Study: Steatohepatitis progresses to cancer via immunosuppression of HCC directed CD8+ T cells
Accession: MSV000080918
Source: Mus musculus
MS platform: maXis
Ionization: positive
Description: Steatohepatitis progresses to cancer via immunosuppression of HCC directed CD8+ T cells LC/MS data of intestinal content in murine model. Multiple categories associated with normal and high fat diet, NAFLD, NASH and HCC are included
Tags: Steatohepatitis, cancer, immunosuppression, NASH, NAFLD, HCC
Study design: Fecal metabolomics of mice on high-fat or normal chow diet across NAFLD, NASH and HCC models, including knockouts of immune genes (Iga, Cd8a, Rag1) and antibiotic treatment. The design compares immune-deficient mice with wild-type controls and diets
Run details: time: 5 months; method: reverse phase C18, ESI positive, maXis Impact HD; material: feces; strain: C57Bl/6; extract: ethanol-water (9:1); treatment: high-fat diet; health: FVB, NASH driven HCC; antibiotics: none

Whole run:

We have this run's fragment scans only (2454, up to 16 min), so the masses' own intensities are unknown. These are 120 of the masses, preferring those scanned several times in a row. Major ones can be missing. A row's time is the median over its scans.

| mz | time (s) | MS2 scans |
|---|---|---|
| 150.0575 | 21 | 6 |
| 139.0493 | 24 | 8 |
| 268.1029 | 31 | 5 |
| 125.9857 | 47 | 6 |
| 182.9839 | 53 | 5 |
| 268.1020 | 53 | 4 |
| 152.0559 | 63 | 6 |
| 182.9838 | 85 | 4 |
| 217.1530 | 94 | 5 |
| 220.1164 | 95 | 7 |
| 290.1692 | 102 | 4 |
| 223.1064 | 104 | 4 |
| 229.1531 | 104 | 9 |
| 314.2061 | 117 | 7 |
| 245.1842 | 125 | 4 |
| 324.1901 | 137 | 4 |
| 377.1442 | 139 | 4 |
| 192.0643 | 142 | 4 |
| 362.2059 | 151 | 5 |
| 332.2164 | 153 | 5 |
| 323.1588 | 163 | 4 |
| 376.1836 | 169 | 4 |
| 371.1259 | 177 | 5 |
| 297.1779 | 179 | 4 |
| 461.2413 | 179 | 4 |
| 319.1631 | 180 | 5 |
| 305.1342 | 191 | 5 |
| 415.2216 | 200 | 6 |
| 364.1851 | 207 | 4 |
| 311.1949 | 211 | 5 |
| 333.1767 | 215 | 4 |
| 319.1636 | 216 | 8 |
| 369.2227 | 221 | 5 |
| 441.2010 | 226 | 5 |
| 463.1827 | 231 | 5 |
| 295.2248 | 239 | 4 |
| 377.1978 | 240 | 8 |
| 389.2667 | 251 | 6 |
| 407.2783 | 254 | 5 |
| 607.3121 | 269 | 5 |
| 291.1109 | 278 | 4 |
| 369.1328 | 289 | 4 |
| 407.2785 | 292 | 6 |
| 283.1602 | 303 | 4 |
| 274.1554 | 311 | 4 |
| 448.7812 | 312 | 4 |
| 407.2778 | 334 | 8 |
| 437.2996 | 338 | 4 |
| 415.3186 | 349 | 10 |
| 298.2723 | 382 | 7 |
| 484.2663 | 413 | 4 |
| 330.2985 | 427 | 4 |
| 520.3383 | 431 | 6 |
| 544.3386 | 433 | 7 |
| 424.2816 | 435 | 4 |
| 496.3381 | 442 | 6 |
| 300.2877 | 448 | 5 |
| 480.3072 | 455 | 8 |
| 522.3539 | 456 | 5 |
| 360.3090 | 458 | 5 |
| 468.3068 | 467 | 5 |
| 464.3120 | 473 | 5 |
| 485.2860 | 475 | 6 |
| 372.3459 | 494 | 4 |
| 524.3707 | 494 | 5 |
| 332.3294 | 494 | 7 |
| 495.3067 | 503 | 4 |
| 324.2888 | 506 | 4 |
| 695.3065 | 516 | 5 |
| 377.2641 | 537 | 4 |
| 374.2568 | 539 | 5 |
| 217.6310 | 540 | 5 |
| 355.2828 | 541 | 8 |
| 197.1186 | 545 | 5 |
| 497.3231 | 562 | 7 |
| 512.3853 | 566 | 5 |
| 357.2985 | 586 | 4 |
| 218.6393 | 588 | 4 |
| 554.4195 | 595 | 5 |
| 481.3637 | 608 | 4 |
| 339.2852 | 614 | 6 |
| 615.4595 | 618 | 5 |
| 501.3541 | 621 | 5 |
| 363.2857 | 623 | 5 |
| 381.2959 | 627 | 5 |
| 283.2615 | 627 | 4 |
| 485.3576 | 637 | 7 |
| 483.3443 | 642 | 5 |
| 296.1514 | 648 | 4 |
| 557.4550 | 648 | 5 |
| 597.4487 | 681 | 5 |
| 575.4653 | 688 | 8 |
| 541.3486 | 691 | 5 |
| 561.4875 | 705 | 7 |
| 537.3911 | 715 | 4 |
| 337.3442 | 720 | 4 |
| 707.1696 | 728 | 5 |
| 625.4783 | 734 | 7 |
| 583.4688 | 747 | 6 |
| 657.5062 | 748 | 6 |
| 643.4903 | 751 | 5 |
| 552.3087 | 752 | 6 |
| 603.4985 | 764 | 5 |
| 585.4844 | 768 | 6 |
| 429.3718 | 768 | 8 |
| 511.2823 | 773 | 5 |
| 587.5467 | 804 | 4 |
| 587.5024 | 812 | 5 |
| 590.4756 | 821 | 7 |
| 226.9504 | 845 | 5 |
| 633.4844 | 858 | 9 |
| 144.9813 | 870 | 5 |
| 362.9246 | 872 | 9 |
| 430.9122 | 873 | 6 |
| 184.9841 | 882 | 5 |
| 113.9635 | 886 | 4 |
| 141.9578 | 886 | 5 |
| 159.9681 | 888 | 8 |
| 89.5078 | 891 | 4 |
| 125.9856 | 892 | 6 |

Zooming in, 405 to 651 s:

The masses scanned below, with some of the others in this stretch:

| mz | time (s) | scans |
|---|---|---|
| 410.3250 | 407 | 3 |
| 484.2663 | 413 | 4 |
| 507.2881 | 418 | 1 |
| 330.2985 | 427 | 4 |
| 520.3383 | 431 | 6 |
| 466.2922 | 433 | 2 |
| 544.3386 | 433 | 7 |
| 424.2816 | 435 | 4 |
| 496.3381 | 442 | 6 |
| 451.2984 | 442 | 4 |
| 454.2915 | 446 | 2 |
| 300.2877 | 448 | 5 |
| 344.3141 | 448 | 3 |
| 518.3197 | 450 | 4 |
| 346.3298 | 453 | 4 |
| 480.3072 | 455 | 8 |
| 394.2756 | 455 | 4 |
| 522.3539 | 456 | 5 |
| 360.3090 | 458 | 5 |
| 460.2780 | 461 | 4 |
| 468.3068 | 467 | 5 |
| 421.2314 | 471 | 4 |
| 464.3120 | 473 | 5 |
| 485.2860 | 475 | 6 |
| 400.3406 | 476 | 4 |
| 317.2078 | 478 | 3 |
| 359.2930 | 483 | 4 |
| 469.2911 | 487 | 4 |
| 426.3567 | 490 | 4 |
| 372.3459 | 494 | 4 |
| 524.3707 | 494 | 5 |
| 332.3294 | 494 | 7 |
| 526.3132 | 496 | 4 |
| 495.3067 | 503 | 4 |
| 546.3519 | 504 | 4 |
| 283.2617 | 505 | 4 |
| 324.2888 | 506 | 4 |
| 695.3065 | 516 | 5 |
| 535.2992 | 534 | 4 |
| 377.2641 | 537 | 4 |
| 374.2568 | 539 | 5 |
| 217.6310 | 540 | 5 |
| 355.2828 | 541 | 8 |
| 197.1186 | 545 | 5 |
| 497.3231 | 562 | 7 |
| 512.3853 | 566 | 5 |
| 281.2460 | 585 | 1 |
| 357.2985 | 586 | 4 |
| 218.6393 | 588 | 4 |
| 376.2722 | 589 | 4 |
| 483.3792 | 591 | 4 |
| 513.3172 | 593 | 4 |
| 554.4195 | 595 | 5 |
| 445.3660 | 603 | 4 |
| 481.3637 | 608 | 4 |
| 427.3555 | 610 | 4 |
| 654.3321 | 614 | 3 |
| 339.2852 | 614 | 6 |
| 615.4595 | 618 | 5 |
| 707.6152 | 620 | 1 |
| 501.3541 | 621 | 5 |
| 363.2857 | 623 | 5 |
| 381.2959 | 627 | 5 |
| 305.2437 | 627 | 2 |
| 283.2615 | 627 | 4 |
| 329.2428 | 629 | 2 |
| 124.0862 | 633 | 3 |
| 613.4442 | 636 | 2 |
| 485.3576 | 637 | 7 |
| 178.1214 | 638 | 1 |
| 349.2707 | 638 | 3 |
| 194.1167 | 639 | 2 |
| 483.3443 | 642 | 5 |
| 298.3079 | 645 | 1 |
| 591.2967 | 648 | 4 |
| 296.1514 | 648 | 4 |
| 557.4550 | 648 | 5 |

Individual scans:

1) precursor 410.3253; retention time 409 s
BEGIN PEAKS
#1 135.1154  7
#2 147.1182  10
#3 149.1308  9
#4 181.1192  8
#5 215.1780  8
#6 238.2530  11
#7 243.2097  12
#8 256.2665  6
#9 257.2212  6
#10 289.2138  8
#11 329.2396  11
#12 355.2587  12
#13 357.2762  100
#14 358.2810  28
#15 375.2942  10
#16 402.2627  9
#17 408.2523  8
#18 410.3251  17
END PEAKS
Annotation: Composition C24H44NO4+; not identified further. Class: Steroids and steroid derivatives.
Annotated peaks: 410.3251 C24H44NO4+ precursor | 357.2762 C24H37O2+ (loss of 2 H2O + NH3) | 238.2530 C16H32N+ (loss of C8H12O4) | 215.1780 C16H23+ | 149.1308 C11H17+ | 135.1154 C10H15+

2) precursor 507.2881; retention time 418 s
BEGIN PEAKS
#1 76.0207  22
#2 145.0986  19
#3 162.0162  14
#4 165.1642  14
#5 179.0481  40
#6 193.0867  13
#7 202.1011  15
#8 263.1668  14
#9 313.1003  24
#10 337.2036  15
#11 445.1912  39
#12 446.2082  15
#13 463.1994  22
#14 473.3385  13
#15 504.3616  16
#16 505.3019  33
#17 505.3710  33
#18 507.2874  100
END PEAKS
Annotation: Small ions: 165.1642 C12H21+. No formula scored well. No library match.

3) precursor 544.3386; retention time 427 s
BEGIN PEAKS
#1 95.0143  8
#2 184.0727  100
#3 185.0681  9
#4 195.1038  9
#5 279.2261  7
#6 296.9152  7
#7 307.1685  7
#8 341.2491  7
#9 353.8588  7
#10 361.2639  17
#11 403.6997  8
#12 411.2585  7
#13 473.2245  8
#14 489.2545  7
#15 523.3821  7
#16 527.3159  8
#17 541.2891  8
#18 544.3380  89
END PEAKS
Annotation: lysophosphatidylcholine; LPC 20:4; C28H50NO7P; [M+H]+.
Annotated peaks: 544.3380 C28H51NO7P+ precursor | 527.3159 C28H48O7P+ (loss of NH3)

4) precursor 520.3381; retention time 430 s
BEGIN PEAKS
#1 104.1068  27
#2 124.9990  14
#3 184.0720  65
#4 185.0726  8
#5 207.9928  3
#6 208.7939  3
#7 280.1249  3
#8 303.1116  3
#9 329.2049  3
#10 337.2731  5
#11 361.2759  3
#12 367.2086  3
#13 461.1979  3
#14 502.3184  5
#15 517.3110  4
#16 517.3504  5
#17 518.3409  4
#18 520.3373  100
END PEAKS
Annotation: lysophosphatidylcholine; LPC 18:2; C26H50NO7P; [M+H]+.
Annotated peaks: 520.3373 C26H51NO7P+ precursor | 361.2759 C23H37O3+ | 337.2731 C21H37O3+ (loss of C5H14NO4P) | 329.2049 C14H34O6P+ (loss of C12H17NO) | 184.0720 C5H15NO4P+ | 124.9990 C2H6O4P+ | 104.1068 C5H14NO+

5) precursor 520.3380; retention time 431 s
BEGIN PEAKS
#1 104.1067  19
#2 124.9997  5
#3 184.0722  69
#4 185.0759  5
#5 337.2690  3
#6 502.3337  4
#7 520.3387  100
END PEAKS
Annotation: LPC 18:2, C26H50NO7P, [M+H]+; lysophosphatidylcholine by its class-specific fragments.
Annotated peaks: 520.3387 C26H51NO7P+ precursor | 337.2690 C21H37O3+ (loss of C5H14NO4P) | 184.0722 C5H15NO4P+ | 124.9997 C2H6O4P+ | 104.1067 C5H14NO+

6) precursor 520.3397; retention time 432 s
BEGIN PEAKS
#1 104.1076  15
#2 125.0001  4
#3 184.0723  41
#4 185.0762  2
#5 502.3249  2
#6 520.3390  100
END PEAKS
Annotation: [M+H]+ of LPC 18:2, C26H50NO7P (rule-based lipid annotation). The chain is known only by its carbons and double bonds.
Annotated peaks: 520.3390 C26H51NO7P+ precursor | 502.3249 C26H49NO6P+ (loss of H2O) | 184.0723 C5H15NO4P+ | 125.0001 C2H6O4P+ | 104.1076 C5H14NO+

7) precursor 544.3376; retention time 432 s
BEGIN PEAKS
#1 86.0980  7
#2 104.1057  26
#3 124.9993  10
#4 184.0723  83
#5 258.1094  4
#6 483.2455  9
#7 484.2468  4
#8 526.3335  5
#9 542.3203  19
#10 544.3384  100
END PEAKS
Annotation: LPC 20:4, C28H50NO7P, [M+H]+; lysophosphatidylcholine by its class-specific fragments.
Annotated peaks: 544.3384 C28H51NO7P+ precursor | 184.0723 C5H15NO4P+ | 124.9993 C2H6O4P+ | 104.1057 C5H14NO+

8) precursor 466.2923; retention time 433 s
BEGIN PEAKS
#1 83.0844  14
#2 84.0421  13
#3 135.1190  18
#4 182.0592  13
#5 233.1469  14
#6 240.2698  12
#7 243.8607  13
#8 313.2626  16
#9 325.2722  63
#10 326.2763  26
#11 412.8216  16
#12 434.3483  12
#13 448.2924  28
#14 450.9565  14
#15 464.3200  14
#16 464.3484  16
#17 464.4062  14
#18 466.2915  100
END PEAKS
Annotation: lysophosphatidylethanolamine; LPE 17:1; C22H44NO7P; [M+H]+.
Annotated peaks: 466.2915 C22H45NO7P+ precursor | 325.2722 C20H37O3+ (loss of C2H8NO4P) | 240.2698 C16H34N+ | 182.0592 C12H8NO+ | 83.0844 C6H11+

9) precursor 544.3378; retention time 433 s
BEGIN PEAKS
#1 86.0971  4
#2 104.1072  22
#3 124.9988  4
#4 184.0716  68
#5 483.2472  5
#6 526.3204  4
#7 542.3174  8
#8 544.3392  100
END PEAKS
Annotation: Fragments are those of a lysophosphatidylcholine. Mass fits LPC 20:4, C28H50NO7P, as [M+H]+.
Annotated peaks: 544.3392 C28H51NO7P+ precursor | 184.0716 C5H15NO4P+ | 124.9988 C2H6O4P+ | 104.1072 C5H14NO+ | 86.0971 C5H12N+

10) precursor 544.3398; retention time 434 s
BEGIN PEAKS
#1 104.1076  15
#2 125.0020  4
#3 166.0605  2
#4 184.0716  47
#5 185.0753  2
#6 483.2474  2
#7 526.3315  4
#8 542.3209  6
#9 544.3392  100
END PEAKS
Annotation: lysophosphatidylcholine; LPC 20:4; C28H50NO7P; [M+H]+.
Annotated peaks: 544.3392 C28H51NO7P+ precursor | 526.3315 C28H49NO6P+ (loss of H2O) | 184.0716 C5H15NO4P+ | 166.0605 C5H13NO3P+ | 104.1076 C5H14NO+

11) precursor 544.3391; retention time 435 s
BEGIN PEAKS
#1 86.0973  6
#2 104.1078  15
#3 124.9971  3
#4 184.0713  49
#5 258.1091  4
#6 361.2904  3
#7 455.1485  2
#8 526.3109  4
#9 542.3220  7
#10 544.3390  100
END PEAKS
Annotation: Lipid: LPC 20:4 (C28H50NO7P, [M+H]+).
Annotated peaks: 544.3390 C28H51NO7P+ precursor | 184.0713 C5H15NO4P+ | 104.1078 C5H14NO+ | 86.0973 C5H12N+

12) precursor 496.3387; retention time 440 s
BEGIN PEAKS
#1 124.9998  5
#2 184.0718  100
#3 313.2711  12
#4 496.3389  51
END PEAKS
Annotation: Composition C24H51NO7P+; not identified further.
Annotated peaks: 496.3389 C24H51NO7P+ precursor | 313.2711 C19H37O3+ (loss of C5H14NO4P) | 184.0718 C5H15NO4P+ | 124.9998 C2H6O4P+

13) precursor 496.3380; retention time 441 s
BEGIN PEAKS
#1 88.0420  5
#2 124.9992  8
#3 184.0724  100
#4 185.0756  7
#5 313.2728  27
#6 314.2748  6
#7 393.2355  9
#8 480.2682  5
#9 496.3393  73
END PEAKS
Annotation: Composition C24H51NO7P+; not identified further. Class: Glycerophospholipids.
Annotated peaks: 496.3393 C24H51NO7P+ precursor | 393.2355 C19H38O6P+ (loss of C5H13NO) | 313.2728 C19H37O3+ (loss of C5H14NO4P) | 184.0724 C5H15NO4P+ | 124.9992 C2H6O4P+

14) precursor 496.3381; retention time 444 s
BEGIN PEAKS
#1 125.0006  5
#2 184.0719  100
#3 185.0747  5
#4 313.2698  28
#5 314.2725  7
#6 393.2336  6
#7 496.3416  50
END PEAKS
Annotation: Composition C24H51NO7P+; not identified further. Class: Glycerophospholipids.
Annotated peaks: 496.3416 C24H51NO7P+ precursor | 393.2336 C19H38O6P+ (loss of C5H13NO) | 313.2698 C19H37O3+ (loss of C5H14NO4P) | 184.0719 C5H15NO4P+ | 125.0006 C2H6O4P+

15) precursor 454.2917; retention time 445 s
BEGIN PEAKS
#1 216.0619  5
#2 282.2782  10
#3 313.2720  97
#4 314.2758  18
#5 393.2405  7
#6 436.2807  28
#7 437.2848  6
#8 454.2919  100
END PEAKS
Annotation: Fragments are those of a lysophosphatidylethanolamine. Mass fits LPE 16:0, C21H44NO7P, as [M+H]+.
Annotated peaks: 454.2919 C21H45NO7P+ precursor | 436.2807 C21H43NO6P+ (loss of H2O) | 393.2405 C19H38O6P+ (loss of C2H7NO) | 313.2720 C19H37O3+ (loss of C2H8NO4P) | 282.2782 C18H36NO+ (loss of C3H9O6P) | 216.0619 C5H15NO6P+

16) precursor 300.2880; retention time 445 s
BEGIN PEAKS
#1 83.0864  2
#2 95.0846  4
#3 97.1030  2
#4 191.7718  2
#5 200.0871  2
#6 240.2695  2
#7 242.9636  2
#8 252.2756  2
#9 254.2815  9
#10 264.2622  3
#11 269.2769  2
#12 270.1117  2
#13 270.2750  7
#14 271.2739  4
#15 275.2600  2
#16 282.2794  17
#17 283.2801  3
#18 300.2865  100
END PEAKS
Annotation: Composition C18H38NO2+; not identified further.
Annotated peaks: 300.2865 C18H38NO2+ precursor | 282.2794 C18H36NO+ (loss of H2O) | 270.2750 C17H36NO+ (loss of CH2O) | 254.2815 C17H36N+ (loss of CH2O2) | 240.2695 C16H34N+ (loss of C2H4O2) | 95.0846 C7H11+ | 83.0864 C6H11+

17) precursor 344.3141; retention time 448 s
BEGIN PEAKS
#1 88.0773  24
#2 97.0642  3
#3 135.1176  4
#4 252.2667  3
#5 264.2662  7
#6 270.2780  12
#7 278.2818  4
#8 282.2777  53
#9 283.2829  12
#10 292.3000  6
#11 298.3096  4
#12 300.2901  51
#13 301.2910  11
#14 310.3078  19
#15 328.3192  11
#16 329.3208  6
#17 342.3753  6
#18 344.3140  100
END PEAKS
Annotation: Composition C20H42NO3+; not identified further.
Annotated peaks: 344.3140 C20H42NO3+ precursor | 300.2901 C18H38NO2+ (loss of C2H4O) | 298.3096 C19H40NO+ (loss of CH2O2) | 282.2777 C18H36NO+ (loss of C2H6O2) | 278.2818 C19H36N+ | 270.2780 C17H36NO+ (loss of C3H6O2) | 264.2662 C18H34N+ | 252.2667 C17H34N+ (loss of C3H8O3) | 135.1176 C10H15+ | 97.0642 C6H9O+

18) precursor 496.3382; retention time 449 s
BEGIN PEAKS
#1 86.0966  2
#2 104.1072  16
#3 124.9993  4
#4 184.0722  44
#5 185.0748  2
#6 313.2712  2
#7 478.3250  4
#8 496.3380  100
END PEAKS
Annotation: Level 3: LPC 16:0 | C24H50NO7P | [M+H]+.
Annotated peaks: 496.3380 C24H51NO7P+ precursor | 478.3250 C24H49NO6P+ (loss of H2O) | 313.2712 C19H37O3+ (loss of C5H14NO4P) | 184.0722 C5H15NO4P+ | 124.9993 C2H6O4P+ | 104.1072 C5H14NO+ | 86.0966 C5H12N+

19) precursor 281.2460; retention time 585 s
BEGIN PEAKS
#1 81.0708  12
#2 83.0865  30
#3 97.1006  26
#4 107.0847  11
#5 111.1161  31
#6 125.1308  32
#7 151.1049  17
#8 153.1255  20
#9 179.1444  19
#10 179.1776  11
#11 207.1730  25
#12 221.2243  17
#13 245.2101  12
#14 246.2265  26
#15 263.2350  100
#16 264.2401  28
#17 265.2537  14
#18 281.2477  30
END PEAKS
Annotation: Lipid FA 18:2 (C18H32O2, [M+H]+); chains and positions are not fixed.
Annotated peaks: 281.2477 C18H33O2+ precursor | 263.2350 C18H31O+ (loss of H2O) | 221.2243 C16H29+ (loss of C2H4O2) | 207.1730 C14H23O+ (loss of C4H10O) | 179.1776 C13H23+ (loss of C5H10O2) | 153.1255 C10H17O+ (loss of C8H16O) | 125.1308 C9H17+ (loss of C9H16O2) | 111.1161 C8H15+ (loss of C10H18O2) | 107.0847 C8H11+ (loss of C10H22O2) | 97.1006 C7H13+ (loss of C11H20O2) | 83.0865 C6H11+ (loss of C12H22O2) | 81.0708 C6H9+

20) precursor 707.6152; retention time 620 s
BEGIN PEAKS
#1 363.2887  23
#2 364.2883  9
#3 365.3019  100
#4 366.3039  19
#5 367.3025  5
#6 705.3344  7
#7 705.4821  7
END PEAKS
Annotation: Composition C42H84NaO6+; not identified further. Class: Fatty Acyls.

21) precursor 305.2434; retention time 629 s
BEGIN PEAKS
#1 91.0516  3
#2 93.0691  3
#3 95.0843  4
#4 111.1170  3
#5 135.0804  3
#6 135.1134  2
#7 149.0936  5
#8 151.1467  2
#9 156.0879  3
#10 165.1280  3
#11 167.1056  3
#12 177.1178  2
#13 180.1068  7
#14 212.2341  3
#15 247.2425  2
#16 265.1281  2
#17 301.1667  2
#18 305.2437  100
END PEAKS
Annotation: Ion formula probably C20H33O2+. This scan alone may not settle the call.
Annotated peaks: 305.2437 C20H33O2+ precursor | 247.2425 C18H31+ (loss of C2H2O2) | 167.1056 C10H15O2+ (loss of C10H18) | 165.1280 C11H17O+ (loss of C9H16O) | 151.1467 C11H19+ (loss of C9H14O2) | 149.0936 C10H13O+ (loss of C10H20O) | 135.0804 C9H11O+ (loss of C11H22O) | 111.1170 C8H15+ (loss of C12H18O2) | 95.0843 C7H11+ | 93.0691 C7H9+

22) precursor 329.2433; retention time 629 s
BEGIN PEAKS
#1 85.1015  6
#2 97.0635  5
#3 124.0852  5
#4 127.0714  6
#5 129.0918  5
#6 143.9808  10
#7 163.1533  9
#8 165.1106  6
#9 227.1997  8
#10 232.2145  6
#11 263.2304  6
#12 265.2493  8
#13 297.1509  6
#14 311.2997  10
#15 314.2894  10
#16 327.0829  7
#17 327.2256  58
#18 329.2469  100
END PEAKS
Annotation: Ion formula probably C20H34NaO2+. Another ion of the same compound would help confirm this.

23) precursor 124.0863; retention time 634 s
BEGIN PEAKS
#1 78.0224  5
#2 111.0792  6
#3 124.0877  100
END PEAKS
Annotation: Ion formula probably C6H10N3+. This scan alone may not settle the call.
Structure candidates for C6H9N3 [M+H]+, most likely first: benzene-1,3,5-triamine, Nc1cc(N)cc(N)c1 (10%) | something else (90%)

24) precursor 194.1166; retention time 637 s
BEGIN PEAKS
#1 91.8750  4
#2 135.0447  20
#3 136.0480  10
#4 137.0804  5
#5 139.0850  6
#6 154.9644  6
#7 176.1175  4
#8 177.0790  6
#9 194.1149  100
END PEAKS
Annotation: Ion formula probably C11H16NO2+.

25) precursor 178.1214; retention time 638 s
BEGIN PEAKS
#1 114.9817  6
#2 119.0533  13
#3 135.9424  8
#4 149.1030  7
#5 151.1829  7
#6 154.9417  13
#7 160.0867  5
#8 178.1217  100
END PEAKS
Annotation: Composition C11H16NO+; not identified further. This scan alone may not settle the call.

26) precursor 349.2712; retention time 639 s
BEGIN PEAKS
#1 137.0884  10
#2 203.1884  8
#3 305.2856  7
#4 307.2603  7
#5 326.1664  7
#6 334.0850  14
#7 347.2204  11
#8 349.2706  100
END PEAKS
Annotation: Composition C20H38NaO3+; not identified further. Another ion of the same compound would help confirm this.

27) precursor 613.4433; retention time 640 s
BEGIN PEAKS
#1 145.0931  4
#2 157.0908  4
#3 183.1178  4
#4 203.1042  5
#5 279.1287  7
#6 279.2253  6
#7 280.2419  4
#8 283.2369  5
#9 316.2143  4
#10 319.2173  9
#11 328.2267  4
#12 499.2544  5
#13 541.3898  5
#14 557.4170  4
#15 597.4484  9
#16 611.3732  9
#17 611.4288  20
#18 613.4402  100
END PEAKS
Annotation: Ion formula probably C38H61O6+. This scan alone may not settle the call.

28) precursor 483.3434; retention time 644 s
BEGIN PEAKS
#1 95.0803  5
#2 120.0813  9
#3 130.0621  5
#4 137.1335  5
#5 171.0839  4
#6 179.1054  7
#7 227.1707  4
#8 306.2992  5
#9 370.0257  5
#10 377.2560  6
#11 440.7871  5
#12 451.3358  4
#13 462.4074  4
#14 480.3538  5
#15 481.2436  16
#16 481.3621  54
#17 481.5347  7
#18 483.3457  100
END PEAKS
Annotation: Small ions: 137.1335 C10H17+. No formula scored well. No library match.

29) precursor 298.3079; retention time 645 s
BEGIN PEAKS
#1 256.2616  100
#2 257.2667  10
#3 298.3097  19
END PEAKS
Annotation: C19H40NO+; most likely C19H39NO as [M+H]+. No structure assigned. This scan alone may not settle the call.
Annotated peaks: 298.3097 C19H40NO+ precursor | 256.2616 C16H34NO+ (loss of C3H6)

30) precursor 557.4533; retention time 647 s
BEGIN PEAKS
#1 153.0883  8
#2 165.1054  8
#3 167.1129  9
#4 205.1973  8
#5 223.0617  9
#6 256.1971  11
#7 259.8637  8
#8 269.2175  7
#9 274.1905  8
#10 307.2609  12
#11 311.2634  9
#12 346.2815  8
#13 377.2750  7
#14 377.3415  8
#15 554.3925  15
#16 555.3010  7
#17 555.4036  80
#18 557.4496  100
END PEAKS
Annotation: Ion formula probably C36H61O4+. This scan alone may not settle the call.

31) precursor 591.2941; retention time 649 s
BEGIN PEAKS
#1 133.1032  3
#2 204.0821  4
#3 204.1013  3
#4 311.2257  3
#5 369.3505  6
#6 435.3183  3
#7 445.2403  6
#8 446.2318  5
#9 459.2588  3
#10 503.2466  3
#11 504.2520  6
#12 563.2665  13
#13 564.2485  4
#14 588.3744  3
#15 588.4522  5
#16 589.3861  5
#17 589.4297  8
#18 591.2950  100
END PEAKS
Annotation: Neutral losses: C2H4 to 563.2665, C6H10O4 to 445.2403. No formula scored well. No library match.

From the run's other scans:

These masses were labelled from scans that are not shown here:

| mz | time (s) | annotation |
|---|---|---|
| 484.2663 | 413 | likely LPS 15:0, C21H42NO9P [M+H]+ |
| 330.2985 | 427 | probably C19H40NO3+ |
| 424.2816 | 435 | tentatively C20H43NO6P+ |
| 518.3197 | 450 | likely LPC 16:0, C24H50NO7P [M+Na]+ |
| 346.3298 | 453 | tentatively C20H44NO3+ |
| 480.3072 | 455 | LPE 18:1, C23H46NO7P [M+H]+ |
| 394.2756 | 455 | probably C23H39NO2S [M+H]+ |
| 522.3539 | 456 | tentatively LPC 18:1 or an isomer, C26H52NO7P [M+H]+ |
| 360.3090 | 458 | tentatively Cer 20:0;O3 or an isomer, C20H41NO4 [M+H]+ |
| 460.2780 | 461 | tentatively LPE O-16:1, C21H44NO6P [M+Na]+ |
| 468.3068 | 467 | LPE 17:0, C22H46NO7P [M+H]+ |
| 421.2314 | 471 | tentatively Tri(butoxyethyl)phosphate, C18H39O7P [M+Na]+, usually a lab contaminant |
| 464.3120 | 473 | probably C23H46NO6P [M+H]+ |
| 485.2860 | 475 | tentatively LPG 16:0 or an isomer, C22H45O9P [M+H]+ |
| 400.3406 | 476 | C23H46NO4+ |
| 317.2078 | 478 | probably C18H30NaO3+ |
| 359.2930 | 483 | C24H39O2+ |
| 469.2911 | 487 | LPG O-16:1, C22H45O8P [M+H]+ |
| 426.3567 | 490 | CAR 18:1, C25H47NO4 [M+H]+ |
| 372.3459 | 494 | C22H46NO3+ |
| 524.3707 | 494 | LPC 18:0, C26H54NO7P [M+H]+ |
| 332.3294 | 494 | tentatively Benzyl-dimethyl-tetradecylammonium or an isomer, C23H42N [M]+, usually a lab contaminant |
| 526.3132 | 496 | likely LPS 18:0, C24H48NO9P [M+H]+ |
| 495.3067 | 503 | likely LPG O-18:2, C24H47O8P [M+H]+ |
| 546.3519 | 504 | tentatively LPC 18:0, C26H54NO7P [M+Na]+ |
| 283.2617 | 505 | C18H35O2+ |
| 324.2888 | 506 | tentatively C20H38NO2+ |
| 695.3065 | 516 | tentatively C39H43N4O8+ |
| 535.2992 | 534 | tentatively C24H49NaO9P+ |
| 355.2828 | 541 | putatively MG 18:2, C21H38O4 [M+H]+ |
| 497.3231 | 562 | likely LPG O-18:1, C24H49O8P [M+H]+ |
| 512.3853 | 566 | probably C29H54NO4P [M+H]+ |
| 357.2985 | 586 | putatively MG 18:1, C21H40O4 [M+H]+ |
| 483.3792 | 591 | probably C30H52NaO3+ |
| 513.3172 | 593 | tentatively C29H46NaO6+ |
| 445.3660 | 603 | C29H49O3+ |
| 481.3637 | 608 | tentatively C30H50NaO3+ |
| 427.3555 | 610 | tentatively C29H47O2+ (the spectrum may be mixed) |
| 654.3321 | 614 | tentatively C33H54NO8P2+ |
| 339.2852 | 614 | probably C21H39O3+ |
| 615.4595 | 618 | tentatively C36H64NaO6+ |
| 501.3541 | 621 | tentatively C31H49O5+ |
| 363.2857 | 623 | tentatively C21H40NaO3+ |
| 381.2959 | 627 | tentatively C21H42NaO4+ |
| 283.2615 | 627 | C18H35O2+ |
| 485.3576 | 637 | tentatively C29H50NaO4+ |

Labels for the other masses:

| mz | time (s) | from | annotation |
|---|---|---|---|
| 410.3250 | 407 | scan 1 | C24H44NO4+ |
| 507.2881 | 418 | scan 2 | not assigned |
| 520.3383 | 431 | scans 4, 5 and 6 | LPC 18:2, C26H50NO7P [M+H]+ |
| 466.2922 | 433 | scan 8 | LPE 17:1, C22H44NO7P [M+H]+ |
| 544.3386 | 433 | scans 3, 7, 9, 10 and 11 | LPC 20:4, C28H50NO7P [M+H]+ |
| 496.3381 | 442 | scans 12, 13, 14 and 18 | LPC 16:0, C24H50NO7P [M+H]+ |
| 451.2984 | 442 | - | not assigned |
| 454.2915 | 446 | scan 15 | LPE 16:0, C21H44NO7P [M+H]+ |
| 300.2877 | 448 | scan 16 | C18H38NO2+ |
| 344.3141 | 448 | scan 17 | C20H42NO3+ |
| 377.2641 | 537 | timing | probably [M+Na]+ of the molecule that gives 355.2828 (putatively MG 18:2) |
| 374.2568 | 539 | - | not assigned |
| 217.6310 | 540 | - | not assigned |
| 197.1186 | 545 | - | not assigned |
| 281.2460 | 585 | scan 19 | FA 18:2, C18H32O2 [M+H]+ |
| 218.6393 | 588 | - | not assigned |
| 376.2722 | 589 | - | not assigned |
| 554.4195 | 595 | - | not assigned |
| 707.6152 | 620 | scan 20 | C42H84NaO6+ |
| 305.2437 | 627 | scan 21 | tentatively C20H33O2+ |
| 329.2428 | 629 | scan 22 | tentatively C20H34NaO2+ |
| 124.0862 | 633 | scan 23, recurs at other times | tentatively C6H10N3+ (perhaps background, or a peak's tail) |
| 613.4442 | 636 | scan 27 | tentatively C38H61O6+ |
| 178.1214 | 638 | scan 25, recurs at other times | probably C11H16NO+ (perhaps background, or a peak's tail) |
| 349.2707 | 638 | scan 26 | probably C20H38NaO3+ |
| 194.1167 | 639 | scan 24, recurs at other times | tentatively C11H16NO2+ (perhaps background, or a peak's tail) |
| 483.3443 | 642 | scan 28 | not assigned |
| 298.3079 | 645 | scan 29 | probably C19H39NO [M+H]+ |
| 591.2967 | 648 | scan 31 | not assigned |
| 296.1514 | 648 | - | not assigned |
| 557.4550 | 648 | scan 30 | tentatively C36H61O4+ |

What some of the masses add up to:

- At 541 s, 2 masses probably come from one molecule, putatively MG 18:2 (C21H38O4): 355.2828 [M+H]+ and 377.2641 [M+Na]+.